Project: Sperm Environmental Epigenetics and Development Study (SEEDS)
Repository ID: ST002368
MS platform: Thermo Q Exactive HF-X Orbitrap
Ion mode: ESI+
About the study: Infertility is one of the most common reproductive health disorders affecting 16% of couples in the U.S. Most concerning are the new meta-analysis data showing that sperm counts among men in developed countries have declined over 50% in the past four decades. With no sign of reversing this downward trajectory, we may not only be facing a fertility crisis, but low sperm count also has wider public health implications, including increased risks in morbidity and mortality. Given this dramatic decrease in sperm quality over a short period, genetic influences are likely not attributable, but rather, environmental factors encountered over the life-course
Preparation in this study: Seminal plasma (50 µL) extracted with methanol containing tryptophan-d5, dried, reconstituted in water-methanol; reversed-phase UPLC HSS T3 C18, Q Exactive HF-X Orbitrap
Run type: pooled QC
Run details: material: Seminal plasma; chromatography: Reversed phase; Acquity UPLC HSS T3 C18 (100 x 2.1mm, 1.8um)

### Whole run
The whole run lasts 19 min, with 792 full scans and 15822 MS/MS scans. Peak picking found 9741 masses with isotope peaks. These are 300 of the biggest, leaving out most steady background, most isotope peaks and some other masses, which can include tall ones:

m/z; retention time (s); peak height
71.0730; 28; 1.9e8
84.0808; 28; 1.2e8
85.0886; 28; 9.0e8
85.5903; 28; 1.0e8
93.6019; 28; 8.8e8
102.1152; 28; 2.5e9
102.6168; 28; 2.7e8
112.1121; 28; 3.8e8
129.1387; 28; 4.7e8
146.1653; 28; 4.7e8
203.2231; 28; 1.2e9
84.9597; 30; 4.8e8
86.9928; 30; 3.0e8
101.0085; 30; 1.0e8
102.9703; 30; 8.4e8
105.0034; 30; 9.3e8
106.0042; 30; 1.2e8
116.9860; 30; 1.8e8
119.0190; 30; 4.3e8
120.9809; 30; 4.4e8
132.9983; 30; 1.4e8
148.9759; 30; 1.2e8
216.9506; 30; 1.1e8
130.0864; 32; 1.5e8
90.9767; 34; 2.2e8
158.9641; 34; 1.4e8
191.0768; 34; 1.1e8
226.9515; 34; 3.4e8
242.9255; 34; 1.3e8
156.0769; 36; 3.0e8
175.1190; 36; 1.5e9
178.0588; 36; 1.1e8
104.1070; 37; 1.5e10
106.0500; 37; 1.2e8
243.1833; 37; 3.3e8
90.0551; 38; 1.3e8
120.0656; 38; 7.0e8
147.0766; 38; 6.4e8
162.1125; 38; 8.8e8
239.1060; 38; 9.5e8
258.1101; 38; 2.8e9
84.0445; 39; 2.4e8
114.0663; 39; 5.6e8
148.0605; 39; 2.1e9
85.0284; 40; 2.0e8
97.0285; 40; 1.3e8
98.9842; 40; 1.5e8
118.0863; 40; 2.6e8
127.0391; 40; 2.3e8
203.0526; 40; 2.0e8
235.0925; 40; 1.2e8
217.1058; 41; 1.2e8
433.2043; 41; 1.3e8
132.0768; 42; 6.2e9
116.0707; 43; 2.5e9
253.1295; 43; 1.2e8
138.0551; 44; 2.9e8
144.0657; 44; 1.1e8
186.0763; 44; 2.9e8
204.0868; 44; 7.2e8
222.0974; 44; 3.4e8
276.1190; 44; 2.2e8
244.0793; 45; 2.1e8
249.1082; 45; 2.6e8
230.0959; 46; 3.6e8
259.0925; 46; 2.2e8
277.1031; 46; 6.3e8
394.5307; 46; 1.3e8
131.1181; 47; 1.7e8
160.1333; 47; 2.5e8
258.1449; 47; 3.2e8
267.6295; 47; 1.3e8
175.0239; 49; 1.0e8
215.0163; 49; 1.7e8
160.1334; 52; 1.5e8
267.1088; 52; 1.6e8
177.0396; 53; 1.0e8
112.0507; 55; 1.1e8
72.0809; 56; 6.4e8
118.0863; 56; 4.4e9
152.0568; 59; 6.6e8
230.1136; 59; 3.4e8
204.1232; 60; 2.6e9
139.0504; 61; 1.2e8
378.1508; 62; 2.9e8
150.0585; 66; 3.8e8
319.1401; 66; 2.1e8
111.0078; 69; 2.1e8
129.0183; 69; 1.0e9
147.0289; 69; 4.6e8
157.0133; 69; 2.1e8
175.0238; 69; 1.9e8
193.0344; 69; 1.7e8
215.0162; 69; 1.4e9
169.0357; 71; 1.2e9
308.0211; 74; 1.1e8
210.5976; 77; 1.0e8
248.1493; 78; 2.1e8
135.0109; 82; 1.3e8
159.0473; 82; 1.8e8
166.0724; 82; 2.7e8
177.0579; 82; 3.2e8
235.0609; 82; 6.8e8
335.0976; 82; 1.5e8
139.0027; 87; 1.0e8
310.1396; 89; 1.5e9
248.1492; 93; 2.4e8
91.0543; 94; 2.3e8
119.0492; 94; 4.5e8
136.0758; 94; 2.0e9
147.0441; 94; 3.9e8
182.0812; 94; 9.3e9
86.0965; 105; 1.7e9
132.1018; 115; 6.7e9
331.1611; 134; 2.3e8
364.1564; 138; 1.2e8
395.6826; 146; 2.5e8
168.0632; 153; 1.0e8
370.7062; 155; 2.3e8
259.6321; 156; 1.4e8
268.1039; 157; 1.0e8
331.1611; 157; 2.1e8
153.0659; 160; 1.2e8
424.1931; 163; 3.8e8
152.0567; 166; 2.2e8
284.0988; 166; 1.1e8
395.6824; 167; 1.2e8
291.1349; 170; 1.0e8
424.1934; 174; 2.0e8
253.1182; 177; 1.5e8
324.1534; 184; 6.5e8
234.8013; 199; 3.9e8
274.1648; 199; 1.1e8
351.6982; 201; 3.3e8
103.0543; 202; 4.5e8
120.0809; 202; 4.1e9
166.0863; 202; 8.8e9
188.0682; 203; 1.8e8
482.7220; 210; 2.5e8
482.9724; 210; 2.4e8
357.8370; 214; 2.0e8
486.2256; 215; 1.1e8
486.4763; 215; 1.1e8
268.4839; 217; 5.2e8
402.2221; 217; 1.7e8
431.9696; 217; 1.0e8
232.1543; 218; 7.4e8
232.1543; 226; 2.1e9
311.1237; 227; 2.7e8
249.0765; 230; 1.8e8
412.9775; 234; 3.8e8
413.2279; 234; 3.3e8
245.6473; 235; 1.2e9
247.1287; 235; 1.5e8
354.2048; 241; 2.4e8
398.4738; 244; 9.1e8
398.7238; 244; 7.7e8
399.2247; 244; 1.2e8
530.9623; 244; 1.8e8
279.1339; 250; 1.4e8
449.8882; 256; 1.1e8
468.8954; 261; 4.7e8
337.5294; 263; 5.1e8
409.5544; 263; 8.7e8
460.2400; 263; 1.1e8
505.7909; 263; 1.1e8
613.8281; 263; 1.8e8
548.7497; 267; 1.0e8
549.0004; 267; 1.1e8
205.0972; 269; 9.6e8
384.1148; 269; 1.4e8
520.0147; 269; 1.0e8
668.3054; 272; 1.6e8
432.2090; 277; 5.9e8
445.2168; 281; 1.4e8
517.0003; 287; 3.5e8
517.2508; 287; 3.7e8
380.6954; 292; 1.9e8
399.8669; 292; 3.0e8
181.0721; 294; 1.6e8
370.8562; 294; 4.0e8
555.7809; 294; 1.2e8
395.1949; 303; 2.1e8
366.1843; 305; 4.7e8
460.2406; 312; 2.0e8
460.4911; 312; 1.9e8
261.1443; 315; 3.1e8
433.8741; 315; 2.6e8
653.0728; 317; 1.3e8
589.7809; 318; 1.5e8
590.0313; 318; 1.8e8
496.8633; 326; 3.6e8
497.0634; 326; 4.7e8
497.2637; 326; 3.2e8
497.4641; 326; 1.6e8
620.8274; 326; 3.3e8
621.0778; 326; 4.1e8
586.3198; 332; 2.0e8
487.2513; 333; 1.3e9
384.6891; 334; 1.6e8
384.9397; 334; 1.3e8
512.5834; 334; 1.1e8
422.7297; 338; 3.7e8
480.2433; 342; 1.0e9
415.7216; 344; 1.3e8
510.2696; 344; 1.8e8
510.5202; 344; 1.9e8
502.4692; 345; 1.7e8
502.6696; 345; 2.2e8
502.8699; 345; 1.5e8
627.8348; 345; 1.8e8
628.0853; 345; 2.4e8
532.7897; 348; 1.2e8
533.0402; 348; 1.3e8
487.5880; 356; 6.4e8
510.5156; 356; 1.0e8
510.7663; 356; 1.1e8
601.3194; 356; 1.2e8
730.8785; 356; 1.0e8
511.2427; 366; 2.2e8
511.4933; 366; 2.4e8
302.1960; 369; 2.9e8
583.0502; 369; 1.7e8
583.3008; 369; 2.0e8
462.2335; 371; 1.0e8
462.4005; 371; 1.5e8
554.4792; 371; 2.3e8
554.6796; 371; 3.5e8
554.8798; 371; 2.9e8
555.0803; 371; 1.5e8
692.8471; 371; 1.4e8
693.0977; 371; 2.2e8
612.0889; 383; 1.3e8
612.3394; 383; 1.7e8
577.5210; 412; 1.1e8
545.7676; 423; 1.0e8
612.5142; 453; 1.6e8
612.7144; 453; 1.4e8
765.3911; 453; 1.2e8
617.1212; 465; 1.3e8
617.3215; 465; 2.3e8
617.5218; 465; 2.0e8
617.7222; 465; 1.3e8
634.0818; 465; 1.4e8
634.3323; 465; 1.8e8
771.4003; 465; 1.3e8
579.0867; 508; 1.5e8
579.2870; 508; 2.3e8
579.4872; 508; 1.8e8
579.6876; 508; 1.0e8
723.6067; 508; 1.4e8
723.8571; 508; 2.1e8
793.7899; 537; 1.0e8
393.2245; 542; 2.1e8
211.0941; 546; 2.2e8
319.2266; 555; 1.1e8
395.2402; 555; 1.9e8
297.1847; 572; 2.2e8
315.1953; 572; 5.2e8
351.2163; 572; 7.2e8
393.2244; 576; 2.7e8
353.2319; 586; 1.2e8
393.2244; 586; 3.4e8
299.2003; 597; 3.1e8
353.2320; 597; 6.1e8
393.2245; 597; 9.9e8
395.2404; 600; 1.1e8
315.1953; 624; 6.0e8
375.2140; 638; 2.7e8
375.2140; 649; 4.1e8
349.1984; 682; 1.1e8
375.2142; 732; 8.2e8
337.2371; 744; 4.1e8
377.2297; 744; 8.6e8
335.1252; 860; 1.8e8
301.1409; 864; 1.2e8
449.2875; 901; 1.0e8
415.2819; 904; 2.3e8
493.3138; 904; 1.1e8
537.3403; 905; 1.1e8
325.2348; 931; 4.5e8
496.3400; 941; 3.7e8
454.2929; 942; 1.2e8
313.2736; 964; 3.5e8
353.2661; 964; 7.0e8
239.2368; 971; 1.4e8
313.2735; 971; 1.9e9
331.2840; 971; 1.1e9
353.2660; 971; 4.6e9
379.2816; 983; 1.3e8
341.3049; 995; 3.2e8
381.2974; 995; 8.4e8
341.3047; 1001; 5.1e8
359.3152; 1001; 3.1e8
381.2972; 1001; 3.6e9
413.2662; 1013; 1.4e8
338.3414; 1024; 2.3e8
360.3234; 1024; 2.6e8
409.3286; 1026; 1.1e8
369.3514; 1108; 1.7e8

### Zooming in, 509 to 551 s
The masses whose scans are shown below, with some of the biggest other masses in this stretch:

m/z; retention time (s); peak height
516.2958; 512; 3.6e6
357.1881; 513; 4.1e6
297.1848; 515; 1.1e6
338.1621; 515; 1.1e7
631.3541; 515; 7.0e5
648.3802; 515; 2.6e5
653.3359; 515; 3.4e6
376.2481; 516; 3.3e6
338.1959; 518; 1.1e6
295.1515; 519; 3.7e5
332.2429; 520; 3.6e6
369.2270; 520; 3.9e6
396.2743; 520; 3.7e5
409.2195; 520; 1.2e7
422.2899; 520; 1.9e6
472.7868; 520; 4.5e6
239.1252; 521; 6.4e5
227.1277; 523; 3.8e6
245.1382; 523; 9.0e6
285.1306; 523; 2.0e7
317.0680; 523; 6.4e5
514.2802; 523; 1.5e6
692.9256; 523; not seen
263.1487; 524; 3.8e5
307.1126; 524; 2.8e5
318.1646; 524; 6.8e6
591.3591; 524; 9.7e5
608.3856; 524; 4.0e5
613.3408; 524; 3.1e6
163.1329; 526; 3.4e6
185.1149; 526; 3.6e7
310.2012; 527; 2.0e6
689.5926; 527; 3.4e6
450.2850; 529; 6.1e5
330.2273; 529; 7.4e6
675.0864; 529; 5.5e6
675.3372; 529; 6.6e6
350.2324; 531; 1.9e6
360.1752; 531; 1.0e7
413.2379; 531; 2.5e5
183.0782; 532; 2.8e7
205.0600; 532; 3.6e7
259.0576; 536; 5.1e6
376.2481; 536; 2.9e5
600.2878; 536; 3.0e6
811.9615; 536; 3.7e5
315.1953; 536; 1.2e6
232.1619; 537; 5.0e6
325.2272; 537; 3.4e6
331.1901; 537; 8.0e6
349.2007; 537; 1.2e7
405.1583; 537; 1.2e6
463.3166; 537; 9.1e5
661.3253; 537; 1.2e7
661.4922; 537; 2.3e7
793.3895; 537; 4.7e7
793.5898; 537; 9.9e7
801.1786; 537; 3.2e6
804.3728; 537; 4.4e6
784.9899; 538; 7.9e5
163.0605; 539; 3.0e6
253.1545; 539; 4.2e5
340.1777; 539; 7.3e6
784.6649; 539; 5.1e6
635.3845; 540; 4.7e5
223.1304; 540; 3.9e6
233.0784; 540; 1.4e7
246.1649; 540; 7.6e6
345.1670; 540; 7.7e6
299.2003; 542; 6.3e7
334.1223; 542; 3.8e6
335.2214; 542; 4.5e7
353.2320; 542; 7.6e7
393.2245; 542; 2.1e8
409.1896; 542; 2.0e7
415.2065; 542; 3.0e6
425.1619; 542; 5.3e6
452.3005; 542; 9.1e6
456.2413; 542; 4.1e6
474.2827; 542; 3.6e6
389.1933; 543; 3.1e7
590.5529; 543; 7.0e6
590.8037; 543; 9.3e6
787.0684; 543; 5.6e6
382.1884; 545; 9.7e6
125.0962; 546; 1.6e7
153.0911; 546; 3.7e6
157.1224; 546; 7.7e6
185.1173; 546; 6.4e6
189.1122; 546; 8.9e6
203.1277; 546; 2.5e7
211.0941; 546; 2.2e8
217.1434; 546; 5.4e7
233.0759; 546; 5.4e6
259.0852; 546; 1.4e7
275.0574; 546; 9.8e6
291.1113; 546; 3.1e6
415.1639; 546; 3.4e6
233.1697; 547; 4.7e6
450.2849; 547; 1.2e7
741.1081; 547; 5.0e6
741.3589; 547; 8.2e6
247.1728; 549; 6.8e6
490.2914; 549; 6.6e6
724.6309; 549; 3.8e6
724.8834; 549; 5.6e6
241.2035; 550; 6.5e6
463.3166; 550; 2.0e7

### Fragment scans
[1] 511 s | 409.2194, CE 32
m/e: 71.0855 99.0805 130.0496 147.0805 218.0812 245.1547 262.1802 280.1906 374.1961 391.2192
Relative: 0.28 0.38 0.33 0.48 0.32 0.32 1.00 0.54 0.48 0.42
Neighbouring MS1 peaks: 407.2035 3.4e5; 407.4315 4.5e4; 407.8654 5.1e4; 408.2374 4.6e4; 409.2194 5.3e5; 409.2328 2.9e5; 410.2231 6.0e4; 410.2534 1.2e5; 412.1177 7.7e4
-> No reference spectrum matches. No confident formula. Fragments with one fitting formula: 130.0496 C5H8NO3+, 99.0805 C6H11O+, 71.0855 C5H11+.

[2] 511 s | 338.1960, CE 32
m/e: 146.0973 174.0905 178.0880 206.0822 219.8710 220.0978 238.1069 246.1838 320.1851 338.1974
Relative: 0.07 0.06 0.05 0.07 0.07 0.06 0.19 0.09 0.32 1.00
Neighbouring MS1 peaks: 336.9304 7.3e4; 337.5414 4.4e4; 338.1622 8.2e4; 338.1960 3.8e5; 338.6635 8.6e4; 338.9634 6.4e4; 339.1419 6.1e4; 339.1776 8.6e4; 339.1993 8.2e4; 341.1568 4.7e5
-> Fragment formulas: 320.1851 C18H26NO4+, 238.1069 C12H16NO4+, 220.0978 C12H14NO3+, 206.0822 C11H12NO3+, 146.0973 C10H12N+. Ion formula C18H28NO5+; adduct and structure open.

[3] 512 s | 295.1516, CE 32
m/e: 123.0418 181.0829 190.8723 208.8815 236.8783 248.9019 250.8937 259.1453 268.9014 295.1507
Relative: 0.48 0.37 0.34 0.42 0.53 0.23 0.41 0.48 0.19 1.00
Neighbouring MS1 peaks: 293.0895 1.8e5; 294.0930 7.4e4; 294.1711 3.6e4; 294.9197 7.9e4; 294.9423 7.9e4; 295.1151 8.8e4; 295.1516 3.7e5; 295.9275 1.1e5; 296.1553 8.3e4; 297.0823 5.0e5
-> Reads as inorganic or metal-containing ion. This scan alone may not settle the call.

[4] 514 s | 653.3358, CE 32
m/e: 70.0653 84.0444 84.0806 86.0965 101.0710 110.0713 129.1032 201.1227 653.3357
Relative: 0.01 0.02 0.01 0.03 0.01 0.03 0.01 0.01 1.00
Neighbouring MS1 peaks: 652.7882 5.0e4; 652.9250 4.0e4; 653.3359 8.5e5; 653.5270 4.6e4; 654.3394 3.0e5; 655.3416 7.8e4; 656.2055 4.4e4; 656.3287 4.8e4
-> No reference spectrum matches. No confident formula. Fragments with one fitting formula: 110.0713 C5H8N3+, 101.0710 C4H9N2O+, 86.0965 C5H12N+, 84.0806 C5H10N+, 84.0444 C4H6NO+. Possible markers: 110.0713 (histidine immonium), 86.0965 (leucine or isoleucine immonium), 84.0806 (lysine or pipecolate immonium).

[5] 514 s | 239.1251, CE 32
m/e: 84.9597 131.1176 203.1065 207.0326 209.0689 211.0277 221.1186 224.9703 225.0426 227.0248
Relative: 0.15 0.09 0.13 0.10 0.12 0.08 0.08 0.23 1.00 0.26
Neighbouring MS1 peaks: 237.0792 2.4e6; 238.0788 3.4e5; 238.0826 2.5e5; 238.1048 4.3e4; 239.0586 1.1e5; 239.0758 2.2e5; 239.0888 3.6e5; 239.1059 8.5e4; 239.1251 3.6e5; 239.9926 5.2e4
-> Reads as siloxane background ion. This scan alone may not settle the call. The spectrum may be mixed.

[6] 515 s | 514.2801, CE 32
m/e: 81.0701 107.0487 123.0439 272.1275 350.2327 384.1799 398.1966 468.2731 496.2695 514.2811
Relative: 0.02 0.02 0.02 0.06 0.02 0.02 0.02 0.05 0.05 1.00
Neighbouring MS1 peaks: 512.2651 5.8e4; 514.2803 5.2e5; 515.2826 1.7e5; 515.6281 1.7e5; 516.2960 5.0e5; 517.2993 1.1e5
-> Assigned ions: 468.2731 C28H38NO5+, 272.1275 C16H18NO3+. Ion formula C29H40NO7+; adduct and structure open.

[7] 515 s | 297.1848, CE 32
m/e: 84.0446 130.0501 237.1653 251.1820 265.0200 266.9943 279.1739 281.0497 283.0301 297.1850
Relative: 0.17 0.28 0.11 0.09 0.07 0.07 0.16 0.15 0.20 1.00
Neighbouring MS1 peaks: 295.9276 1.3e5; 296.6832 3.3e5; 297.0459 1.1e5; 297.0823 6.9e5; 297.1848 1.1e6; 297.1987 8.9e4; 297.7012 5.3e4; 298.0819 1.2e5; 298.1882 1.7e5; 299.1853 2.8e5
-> Ion formula C20H25O2+; adduct and structure open. This scan alone may not settle the call. The spectrum may be mixed.

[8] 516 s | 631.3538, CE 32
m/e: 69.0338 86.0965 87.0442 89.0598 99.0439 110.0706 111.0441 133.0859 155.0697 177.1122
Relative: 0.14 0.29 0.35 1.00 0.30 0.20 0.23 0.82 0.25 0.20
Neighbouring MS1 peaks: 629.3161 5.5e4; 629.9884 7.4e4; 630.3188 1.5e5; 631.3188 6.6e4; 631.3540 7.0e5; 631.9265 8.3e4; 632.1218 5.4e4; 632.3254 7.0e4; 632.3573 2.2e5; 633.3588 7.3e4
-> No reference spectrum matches. No confident formula. Fragments with one fitting formula: 133.0859 C6H13O3+, 99.0439 C5H7O2+, 89.0598 C4H9O2+, 87.0442 C4H7O2+, 86.0965 C5H12N+. Possible markers: 133.0859 (polyethylene glycol unit), 89.0598 (polyethylene glycol unit), 86.0965 (leucine or isoleucine immonium).

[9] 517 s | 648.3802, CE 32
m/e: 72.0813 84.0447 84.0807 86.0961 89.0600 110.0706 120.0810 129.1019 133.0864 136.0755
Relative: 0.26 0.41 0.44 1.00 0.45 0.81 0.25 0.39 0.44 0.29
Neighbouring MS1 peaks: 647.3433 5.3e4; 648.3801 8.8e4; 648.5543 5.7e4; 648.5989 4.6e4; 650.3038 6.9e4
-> Ion formula probably C28H58NO15+. Another ion of the same compound would help confirm this. The spectrum may be mixed.

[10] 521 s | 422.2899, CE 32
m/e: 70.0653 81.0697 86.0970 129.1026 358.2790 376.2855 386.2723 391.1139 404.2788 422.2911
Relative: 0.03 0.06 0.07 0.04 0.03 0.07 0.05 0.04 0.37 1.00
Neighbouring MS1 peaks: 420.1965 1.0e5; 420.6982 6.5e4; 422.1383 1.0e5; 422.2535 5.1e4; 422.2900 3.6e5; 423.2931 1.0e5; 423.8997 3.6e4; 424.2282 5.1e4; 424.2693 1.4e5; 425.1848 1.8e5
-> Fragments: 404.2788 C24H38NO4+, 376.2855 C23H38NO3+, 86.0970 C5H12N+, 81.0697 C6H9+. Ion formula C24H40NO5+; adduct and structure open.

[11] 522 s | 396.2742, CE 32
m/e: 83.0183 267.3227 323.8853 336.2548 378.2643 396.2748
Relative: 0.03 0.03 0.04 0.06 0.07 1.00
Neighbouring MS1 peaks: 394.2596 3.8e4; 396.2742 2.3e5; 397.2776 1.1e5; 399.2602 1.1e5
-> Fragment formulas: 378.2643 C22H36NO4+, 336.2548 C20H34NO3+. Ion formula C22H38NO5+; adduct and structure open.

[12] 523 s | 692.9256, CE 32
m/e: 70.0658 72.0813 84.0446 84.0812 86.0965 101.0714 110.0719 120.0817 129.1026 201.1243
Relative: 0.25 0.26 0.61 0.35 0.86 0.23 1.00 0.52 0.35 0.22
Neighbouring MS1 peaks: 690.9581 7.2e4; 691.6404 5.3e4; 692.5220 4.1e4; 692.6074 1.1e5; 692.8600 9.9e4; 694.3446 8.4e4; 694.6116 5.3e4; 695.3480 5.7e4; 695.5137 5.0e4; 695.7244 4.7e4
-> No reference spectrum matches. No confident formula. Fragments with one fitting formula: 129.1026 C6H13N2O+, 86.0965 C5H12N+, 84.0812 C5H10N+, 84.0446 C4H6NO+, 72.0813 C4H10N+. Possible markers: 86.0965 (leucine or isoleucine immonium), 84.0812 (lysine or pipecolate immonium), 84.0446 (glutamate or glutamine fragment).

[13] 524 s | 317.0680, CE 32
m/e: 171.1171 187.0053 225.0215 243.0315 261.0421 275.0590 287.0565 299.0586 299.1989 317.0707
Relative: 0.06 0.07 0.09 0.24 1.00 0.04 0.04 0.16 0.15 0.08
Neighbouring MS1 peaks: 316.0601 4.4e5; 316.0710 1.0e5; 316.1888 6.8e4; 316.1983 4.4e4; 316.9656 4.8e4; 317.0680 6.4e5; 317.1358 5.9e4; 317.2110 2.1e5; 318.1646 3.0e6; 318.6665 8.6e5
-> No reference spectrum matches. Ranked ion formulas (unconfirmed): C16H14ClN2O3+, score 0.30; C13H17O7S+, score 0.11. Precursor loses H2O to 299.0586.

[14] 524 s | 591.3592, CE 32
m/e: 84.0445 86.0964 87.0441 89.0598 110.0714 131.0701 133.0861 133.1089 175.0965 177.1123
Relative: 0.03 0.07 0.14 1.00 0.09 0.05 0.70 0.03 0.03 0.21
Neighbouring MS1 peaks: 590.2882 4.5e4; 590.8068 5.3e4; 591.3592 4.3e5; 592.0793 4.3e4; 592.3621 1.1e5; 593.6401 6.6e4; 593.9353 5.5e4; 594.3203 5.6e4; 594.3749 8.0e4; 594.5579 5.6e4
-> Peaks explained: 177.1123 C8H17O4+, 133.0861 C6H13O3+, 89.0598 C4H9O2+, 87.0441 C4H7O2+. [M+H]+ of C26H54O14. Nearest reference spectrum HO-PEG13-OH, OCCOCCOCCOCCOCCOCCOCCOCCOCCOCCOCCOCCOCCO; the fit is partial, so an isomer is as likely.

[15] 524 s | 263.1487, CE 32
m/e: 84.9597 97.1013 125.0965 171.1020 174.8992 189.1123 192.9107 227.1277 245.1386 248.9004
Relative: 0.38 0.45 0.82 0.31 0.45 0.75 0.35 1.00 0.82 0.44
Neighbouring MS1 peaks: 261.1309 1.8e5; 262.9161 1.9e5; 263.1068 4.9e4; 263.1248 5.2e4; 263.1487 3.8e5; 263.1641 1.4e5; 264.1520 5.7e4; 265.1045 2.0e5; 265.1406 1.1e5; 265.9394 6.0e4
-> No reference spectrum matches. No confident formula. Precursor loses H2O to 245.1386, 2 H2O to 227.1277. Fragments with one fitting formula: 171.1020 C9H15O3+, 125.0965 C8H13O+, 97.1013 C7H13+. The spectrum may be mixed.

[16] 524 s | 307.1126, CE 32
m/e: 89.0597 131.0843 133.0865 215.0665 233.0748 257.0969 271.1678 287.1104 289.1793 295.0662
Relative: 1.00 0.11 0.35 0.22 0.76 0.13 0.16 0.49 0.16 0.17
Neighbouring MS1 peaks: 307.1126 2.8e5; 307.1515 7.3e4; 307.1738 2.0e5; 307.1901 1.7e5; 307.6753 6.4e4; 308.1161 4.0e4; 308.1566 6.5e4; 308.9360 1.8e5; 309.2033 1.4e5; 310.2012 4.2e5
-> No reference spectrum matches. No confident formula. Fragments with one fitting formula: 133.0865 C6H13O3+, 89.0597 C4H9O2+. Possible markers: 133.0865 (polyethylene glycol unit), 89.0597 (polyethylene glycol unit). The spectrum may be mixed.

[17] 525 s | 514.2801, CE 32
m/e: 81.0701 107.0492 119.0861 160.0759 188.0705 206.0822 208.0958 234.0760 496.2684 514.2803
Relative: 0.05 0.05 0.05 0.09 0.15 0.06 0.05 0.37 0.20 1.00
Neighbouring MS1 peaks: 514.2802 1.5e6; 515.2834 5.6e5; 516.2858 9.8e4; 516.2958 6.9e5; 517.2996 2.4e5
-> Assigned product ions: 496.2684 C29H38NO6+, 234.0760 C12H12NO4+, 206.0822 C11H12NO3+, 188.0705 C11H10NO2+, 160.0759 C10H10NO+, 119.0861 C9H11+. Ion formula probably C29H40NO7+.

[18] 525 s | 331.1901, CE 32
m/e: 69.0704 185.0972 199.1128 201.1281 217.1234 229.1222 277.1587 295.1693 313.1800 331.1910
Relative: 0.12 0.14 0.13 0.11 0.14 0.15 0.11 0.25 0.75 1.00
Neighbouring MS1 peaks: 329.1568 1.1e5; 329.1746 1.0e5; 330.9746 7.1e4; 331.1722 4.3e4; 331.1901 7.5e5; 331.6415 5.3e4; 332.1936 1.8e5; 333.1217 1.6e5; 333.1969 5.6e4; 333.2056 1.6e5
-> Peaks explained: 313.1800 C20H25O3+, 295.1693 C20H23O2+. Ion formula C20H27O4+; adduct and structure open.

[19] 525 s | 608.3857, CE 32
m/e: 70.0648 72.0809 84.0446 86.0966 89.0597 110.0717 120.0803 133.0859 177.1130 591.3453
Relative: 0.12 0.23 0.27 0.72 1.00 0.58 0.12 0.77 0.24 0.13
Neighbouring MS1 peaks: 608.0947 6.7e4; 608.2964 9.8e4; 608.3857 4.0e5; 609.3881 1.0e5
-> Comes out with scan 14, and the two masses fit one molecule, C26H54O14, as [M+H]+ there and [M+NH4]+ here. That would make the ion C26H58NO14+.

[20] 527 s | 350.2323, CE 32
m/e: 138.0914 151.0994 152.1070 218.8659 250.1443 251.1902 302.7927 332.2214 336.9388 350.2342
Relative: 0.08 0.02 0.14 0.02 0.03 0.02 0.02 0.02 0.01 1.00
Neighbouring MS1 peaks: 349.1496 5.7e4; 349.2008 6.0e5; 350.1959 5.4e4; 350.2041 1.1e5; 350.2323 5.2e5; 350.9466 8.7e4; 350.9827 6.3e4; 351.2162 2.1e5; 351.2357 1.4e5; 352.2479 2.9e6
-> Peaks explained: 332.2214 C20H30NO3+, 250.1443 C14H20NO3+, 152.1070 C9H14NO+, 138.0914 C8H12NO+. Ion formula C20H32NO4+; adduct and structure open.

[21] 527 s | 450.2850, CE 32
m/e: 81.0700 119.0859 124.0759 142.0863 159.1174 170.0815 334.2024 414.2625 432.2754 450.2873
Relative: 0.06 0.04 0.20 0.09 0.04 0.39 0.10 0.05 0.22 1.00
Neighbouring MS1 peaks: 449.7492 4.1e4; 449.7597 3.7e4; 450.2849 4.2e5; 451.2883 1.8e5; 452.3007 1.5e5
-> Fragments: 432.2754 C25H38NO5+, 334.2024 C19H28NO4+, 170.0815 C8H12NO3+, 124.0759 C7H10NO+. Ion formula C25H40NO6+; adduct and structure open.

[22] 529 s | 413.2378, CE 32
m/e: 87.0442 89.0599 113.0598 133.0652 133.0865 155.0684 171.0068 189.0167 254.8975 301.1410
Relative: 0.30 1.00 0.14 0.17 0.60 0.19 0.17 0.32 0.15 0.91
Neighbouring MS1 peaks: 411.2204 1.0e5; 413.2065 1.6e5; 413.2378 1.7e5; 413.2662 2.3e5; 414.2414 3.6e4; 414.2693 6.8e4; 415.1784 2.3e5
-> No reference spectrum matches. No confident formula. Fragments with one fitting formula: 133.0865 C6H13O3+, 113.0598 C6H9O2+, 89.0599 C4H9O2+, 87.0442 C4H7O2+. Possible markers: 133.0865 (polyethylene glycol unit), 89.0599 (polyethylene glycol unit). The spectrum may be mixed.

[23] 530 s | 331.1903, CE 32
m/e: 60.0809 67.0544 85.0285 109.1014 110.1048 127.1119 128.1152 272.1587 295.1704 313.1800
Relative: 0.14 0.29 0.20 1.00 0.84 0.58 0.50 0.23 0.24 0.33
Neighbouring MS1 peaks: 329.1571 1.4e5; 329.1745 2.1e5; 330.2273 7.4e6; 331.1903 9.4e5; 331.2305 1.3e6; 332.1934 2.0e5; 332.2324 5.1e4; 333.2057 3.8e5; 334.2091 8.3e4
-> Fragment formulas: 313.1800 C20H25O3+, 295.1704 C20H23O2+, 127.1119 C8H15O+, 109.1014 C8H13+, 85.0285 C4H5O2+, 67.0544 C5H7+. Ion formula C20H27O4+; adduct and structure open.

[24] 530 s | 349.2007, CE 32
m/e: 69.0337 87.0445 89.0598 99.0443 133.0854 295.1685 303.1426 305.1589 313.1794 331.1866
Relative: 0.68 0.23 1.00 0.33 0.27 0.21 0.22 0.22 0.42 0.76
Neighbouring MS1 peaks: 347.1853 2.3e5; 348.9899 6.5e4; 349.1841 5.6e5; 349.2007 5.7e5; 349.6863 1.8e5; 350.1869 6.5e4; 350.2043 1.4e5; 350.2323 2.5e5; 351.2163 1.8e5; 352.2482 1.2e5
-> Fragments: 313.1794 C20H25O3+, 99.0443 C5H7O2+, 87.0445 C4H7O2+, 69.0337 C4H5O+. C20H29O5+; most likely C20H28O5 as [M+H]+. No structure assigned.

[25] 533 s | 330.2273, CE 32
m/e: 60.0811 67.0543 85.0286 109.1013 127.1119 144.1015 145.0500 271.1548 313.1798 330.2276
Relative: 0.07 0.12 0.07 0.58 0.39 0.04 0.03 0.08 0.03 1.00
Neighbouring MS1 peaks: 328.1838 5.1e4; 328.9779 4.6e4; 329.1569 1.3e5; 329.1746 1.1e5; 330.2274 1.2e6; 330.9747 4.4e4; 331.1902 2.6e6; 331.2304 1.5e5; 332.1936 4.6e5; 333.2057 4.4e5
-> Assigned ions: 271.1548 C14H23O5+, 127.1119 C8H15O+, 109.1013 C8H13+, 85.0286 C4H5O2+, 67.0543 C5H7+, 60.0811 C3H10N+. C17H32NO5+; most likely C17H31NO5 as [M+H]+. No structure assigned.

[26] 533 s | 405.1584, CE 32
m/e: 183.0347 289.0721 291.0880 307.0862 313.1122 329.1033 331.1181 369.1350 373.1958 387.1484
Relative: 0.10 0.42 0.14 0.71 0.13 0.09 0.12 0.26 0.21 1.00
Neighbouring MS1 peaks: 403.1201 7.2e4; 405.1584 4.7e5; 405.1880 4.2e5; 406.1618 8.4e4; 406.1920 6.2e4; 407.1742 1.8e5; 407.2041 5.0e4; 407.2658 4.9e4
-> Level 4: C17H18F2N8O2 | [M+H]+.

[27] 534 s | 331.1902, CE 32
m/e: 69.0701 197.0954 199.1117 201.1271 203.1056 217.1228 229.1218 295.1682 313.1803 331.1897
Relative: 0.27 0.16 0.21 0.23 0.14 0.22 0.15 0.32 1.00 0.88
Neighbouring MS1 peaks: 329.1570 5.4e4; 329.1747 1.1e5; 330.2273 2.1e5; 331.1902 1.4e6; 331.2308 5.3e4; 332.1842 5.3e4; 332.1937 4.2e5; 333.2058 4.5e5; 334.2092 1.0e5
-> Fragments: 313.1803 C20H25O3+, 69.0701 C5H9+. Ion formula C20H27O4+; adduct and structure open.

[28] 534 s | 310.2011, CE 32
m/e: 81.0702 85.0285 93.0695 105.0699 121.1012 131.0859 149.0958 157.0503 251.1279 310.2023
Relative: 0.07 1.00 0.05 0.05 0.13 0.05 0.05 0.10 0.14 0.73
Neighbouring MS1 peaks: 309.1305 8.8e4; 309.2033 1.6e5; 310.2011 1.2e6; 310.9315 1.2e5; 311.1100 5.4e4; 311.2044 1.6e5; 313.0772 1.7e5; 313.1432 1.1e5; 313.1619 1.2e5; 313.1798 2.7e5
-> Peaks explained: 251.1279 C14H19O4+, 121.1012 C9H13+, 85.0285 C4H5O2+. Level 3: CAR 10:3 | C17H27NO4 | [M+H]+. Double-bond position and branching are not determined.

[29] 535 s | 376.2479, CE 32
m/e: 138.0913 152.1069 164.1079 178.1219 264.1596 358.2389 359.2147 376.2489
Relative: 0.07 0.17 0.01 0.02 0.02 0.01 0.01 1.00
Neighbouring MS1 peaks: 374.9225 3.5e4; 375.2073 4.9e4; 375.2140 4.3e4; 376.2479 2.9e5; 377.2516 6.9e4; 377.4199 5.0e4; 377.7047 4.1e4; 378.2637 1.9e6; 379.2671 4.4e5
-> C22H34NO4+; most likely C22H33NO4 as [M+H]+. No structure assigned.

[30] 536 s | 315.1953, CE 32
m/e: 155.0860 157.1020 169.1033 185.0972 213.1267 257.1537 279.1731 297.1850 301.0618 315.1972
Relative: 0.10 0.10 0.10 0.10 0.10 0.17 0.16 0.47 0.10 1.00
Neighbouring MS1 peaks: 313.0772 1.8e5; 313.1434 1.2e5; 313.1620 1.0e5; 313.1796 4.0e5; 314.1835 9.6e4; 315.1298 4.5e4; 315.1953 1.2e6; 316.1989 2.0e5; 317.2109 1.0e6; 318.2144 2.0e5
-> Assigned ions: 297.1850 C20H25O2+, 257.1537 C17H21O2+. Ion formula C20H27O3+; adduct and structure open.

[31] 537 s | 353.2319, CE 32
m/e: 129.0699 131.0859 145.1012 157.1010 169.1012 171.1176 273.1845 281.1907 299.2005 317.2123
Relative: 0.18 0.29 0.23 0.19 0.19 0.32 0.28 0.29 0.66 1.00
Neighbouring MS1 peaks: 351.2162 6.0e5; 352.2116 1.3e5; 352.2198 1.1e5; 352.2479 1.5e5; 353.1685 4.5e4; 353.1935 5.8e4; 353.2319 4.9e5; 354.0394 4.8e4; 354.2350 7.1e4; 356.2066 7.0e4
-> Fragments: 317.2123 C20H29O3+, 299.2005 C20H27O2+, 281.1907 C20H25O+, 171.1176 C13H15+. Ion formula C20H33O5+; adduct and structure open.

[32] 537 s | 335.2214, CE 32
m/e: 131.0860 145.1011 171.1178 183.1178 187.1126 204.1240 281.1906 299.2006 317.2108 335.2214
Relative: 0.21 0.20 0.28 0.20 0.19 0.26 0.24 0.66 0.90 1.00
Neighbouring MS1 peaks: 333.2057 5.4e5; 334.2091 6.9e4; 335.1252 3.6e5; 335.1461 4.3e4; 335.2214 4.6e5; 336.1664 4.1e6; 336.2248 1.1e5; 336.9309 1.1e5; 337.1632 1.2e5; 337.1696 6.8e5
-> Assigned ions: 317.2108 C20H29O3+, 299.2006 C20H27O2+, 281.1906 C20H25O+, 171.1178 C13H15+, 145.1011 C11H13+, 131.0860 C10H11+. Ion formula C20H31O4+; adduct and structure open.

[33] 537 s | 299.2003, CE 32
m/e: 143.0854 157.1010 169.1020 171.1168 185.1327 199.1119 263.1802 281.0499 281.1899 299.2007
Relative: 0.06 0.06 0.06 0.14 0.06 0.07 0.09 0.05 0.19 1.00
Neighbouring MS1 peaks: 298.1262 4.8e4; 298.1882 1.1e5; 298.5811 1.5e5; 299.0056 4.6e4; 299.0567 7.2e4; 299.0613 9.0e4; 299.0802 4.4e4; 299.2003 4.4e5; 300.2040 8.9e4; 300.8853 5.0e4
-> Fragments: 281.1899 C20H25O+, 263.1802 C20H23+, 199.1119 C14H15O+, 171.1168 C13H15+, 169.1020 C13H13+, 157.1010 C12H13+. Ion formula C20H27O2+; adduct and structure open.

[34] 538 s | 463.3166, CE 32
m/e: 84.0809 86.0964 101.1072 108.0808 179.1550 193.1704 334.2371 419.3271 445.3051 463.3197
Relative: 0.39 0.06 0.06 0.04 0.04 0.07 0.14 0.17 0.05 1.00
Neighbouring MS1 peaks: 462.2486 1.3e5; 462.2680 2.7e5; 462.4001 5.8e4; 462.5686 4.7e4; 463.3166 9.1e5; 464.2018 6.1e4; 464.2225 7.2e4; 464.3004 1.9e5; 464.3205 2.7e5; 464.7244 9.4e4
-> Peaks explained: 419.3271 C25H43N2O3+, 334.2371 C20H32NO3+, 84.0809 C5H10N+. Ion formula probably C26H43N2O5+.

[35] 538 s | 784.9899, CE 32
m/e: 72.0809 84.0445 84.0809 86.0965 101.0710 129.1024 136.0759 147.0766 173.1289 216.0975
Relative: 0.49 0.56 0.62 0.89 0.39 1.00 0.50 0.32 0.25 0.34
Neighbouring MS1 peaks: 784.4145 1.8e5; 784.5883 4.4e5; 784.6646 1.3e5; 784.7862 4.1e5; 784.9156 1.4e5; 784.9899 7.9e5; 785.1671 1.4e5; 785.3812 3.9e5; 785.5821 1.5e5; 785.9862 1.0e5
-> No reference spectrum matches. No confident formula. Fragments with one fitting formula: 136.0759 C8H10NO+, 129.1024 C6H13N2O+, 86.0965 C5H12N+, 84.0809 C5H10N+, 84.0445 C4H6NO+. Possible markers: 136.0759 (tyrosine immonium), 86.0965 (leucine or isoleucine immonium), 84.0809 (lysine or pipecolate immonium). The spectrum may be mixed.

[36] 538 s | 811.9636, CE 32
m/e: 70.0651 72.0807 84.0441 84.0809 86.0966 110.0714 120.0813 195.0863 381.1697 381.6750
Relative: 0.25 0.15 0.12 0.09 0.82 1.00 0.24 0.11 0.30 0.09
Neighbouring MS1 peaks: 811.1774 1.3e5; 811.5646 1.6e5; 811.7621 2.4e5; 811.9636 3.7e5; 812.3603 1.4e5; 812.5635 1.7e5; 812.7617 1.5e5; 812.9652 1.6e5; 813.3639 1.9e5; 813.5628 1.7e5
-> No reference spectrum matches. No confident formula. Fragments with one fitting formula: 120.0813 C8H10N+, 110.0714 C5H8N3+, 86.0966 C5H12N+, 72.0807 C4H10N+, 70.0651 C4H8N+. Possible markers: 120.0813 (phenylalanine immonium), 110.0714 (histidine immonium), 86.0966 (leucine or isoleucine immonium). The spectrum may be mixed.

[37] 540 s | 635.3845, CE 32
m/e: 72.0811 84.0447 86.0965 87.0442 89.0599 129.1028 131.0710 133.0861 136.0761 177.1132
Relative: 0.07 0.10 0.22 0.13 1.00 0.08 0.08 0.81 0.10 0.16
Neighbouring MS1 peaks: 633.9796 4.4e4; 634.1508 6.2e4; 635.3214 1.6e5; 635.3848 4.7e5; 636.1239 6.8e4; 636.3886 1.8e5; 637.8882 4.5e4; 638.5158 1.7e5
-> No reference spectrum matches. No confident formula. Fragments with one fitting formula: 133.0861 C6H13O3+, 89.0599 C4H9O2+, 87.0442 C4H7O2+, 86.0965 C5H12N+, 84.0447 C4H6NO+. Possible markers: 133.0861 (polyethylene glycol unit), 89.0599 (polyethylene glycol unit), 86.0965 (leucine or isoleucine immonium).

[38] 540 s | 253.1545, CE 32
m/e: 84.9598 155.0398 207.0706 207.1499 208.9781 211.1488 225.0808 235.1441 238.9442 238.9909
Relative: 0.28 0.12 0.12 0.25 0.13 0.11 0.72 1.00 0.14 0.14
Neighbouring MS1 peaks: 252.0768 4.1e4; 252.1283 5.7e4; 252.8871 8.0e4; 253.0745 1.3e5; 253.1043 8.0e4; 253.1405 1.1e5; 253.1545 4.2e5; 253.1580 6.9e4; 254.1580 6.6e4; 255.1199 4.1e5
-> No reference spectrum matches. No confident formula. Precursor loses H2O to 235.1441. The spectrum may be mixed.

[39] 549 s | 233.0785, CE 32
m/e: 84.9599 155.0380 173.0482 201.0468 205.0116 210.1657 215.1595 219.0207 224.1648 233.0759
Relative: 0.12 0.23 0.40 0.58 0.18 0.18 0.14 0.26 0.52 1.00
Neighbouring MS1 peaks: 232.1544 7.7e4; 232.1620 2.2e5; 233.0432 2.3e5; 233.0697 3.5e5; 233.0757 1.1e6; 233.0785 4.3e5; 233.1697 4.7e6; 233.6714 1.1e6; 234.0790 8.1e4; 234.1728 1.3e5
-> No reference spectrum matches. No confident formula. The spectrum may be mixed.

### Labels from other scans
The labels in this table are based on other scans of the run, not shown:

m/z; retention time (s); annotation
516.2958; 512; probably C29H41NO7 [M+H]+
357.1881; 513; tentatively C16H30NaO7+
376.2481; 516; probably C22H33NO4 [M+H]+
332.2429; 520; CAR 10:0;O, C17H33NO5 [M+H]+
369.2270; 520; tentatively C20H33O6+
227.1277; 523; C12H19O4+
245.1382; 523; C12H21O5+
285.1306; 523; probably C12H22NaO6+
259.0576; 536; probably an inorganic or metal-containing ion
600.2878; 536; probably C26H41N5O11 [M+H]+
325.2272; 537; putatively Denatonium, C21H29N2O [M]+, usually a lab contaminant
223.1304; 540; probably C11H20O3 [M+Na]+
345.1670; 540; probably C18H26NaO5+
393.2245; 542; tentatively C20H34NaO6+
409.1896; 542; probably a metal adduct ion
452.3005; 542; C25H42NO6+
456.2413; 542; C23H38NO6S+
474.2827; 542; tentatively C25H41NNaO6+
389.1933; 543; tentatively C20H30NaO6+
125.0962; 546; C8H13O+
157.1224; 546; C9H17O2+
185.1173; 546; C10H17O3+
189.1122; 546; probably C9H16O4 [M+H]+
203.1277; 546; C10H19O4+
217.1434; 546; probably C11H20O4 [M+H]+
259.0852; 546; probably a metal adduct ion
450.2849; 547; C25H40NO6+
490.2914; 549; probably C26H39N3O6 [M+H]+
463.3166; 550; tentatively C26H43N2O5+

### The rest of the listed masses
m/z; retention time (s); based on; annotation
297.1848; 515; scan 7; probably C20H25O2+ (the spectrum may be mixed)
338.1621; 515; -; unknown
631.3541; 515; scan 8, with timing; probably [M+H]+ of the molecule that gives 648.3802 (tentatively C28H54O15)
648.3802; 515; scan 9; tentatively C28H58NO15+ (the spectrum may be mixed), which with 631.3541 and 653.3359 fits [M+NH4]+ of C28H54O15
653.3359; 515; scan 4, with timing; probably [M+Na]+ of the molecule that gives 648.3802 (tentatively C28H54O15)
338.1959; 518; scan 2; C18H28NO5+
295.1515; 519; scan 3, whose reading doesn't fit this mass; unknown
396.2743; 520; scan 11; C22H38NO5+
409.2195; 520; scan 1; unknown
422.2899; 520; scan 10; C24H40NO5+
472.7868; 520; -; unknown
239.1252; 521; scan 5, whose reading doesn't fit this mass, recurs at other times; unknown (perhaps background, or a peak's tail)
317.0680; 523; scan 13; unknown
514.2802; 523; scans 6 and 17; C29H40NO7+
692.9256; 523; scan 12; unknown
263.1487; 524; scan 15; unknown
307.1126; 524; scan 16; unknown
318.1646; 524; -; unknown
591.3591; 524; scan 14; tentatively HO-PEG13-OH or an isomer, C26H54O14 [M+H]+, usually a lab contaminant
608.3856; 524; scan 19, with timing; probably [M+NH4]+ of the molecule that gives 591.3591 (tentatively HO-PEG13-OH or an isomer), usually a lab contaminant
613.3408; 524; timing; probably [M+Na]+ of the molecule that gives 591.3591 (tentatively HO-PEG13-OH or an isomer), usually a lab contaminant
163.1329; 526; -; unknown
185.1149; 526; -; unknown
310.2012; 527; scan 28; CAR 10:3, C17H27NO4 [M+H]+
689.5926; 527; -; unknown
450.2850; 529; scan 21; C25H40NO6+
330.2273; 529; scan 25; probably C17H31NO5 [M+H]+
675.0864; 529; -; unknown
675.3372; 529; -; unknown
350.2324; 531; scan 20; C20H32NO4+
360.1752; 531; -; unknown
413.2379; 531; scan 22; unknown
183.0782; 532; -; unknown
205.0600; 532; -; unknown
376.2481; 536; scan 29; probably C22H33NO4 [M+H]+
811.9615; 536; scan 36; unknown
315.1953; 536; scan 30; C20H27O3+
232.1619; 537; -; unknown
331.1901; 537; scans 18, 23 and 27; C20H27O4+
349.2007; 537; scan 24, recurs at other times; probably C20H28O5 [M+H]+ (perhaps background, or a peak's tail)
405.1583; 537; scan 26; probably C17H18F2N8O2 [M+H]+
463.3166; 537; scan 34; tentatively C26H43N2O5+
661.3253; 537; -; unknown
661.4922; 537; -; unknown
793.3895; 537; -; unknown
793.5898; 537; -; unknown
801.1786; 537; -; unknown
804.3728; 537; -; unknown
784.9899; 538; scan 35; unknown
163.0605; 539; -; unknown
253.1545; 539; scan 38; unknown
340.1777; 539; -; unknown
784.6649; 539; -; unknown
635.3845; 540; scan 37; unknown
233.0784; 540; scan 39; unknown
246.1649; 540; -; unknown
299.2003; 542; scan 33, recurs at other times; C20H27O2+ (perhaps background, or a peak's tail)
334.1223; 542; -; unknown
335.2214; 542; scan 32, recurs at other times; C20H31O4+ (perhaps background, or a peak's tail)
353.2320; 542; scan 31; C20H33O5+
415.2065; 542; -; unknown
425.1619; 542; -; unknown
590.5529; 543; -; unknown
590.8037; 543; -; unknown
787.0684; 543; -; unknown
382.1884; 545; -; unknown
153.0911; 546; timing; probably [M+H-2H2O]+ of the molecule that gives 189.1122 (C9H16O4)
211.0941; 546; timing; probably [M+Na]+ of the molecule that gives 189.1122 (C9H16O4)
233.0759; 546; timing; probably [M+2Na-H]+ of the molecule that gives 189.1122 (C9H16O4)
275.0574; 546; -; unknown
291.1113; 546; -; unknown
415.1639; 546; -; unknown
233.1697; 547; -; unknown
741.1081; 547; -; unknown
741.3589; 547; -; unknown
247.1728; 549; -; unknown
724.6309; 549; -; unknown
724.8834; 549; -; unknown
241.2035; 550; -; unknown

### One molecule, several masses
- At 515 s, 3 masses probably come from one molecule, C28H54O15: 648.3802 [M+NH4]+, 631.3541 [M+H]+ and 653.3359 [M+Na]+.
- At 524 s, 3 masses probably come from one molecule, tentatively HO-PEG13-OH or an isomer (C26H54O14), usually a lab contaminant: 591.3591 [M+H]+, 613.3408 [M+Na]+ and 608.3856 [M+NH4]+.
- At 546 s, 4 masses probably come from one molecule, C9H16O4: 189.1122 [M+H]+, 211.0941 [M+Na]+, 153.0911 [M+H-2H2O]+ and 233.0759 [M+2Na-H]+.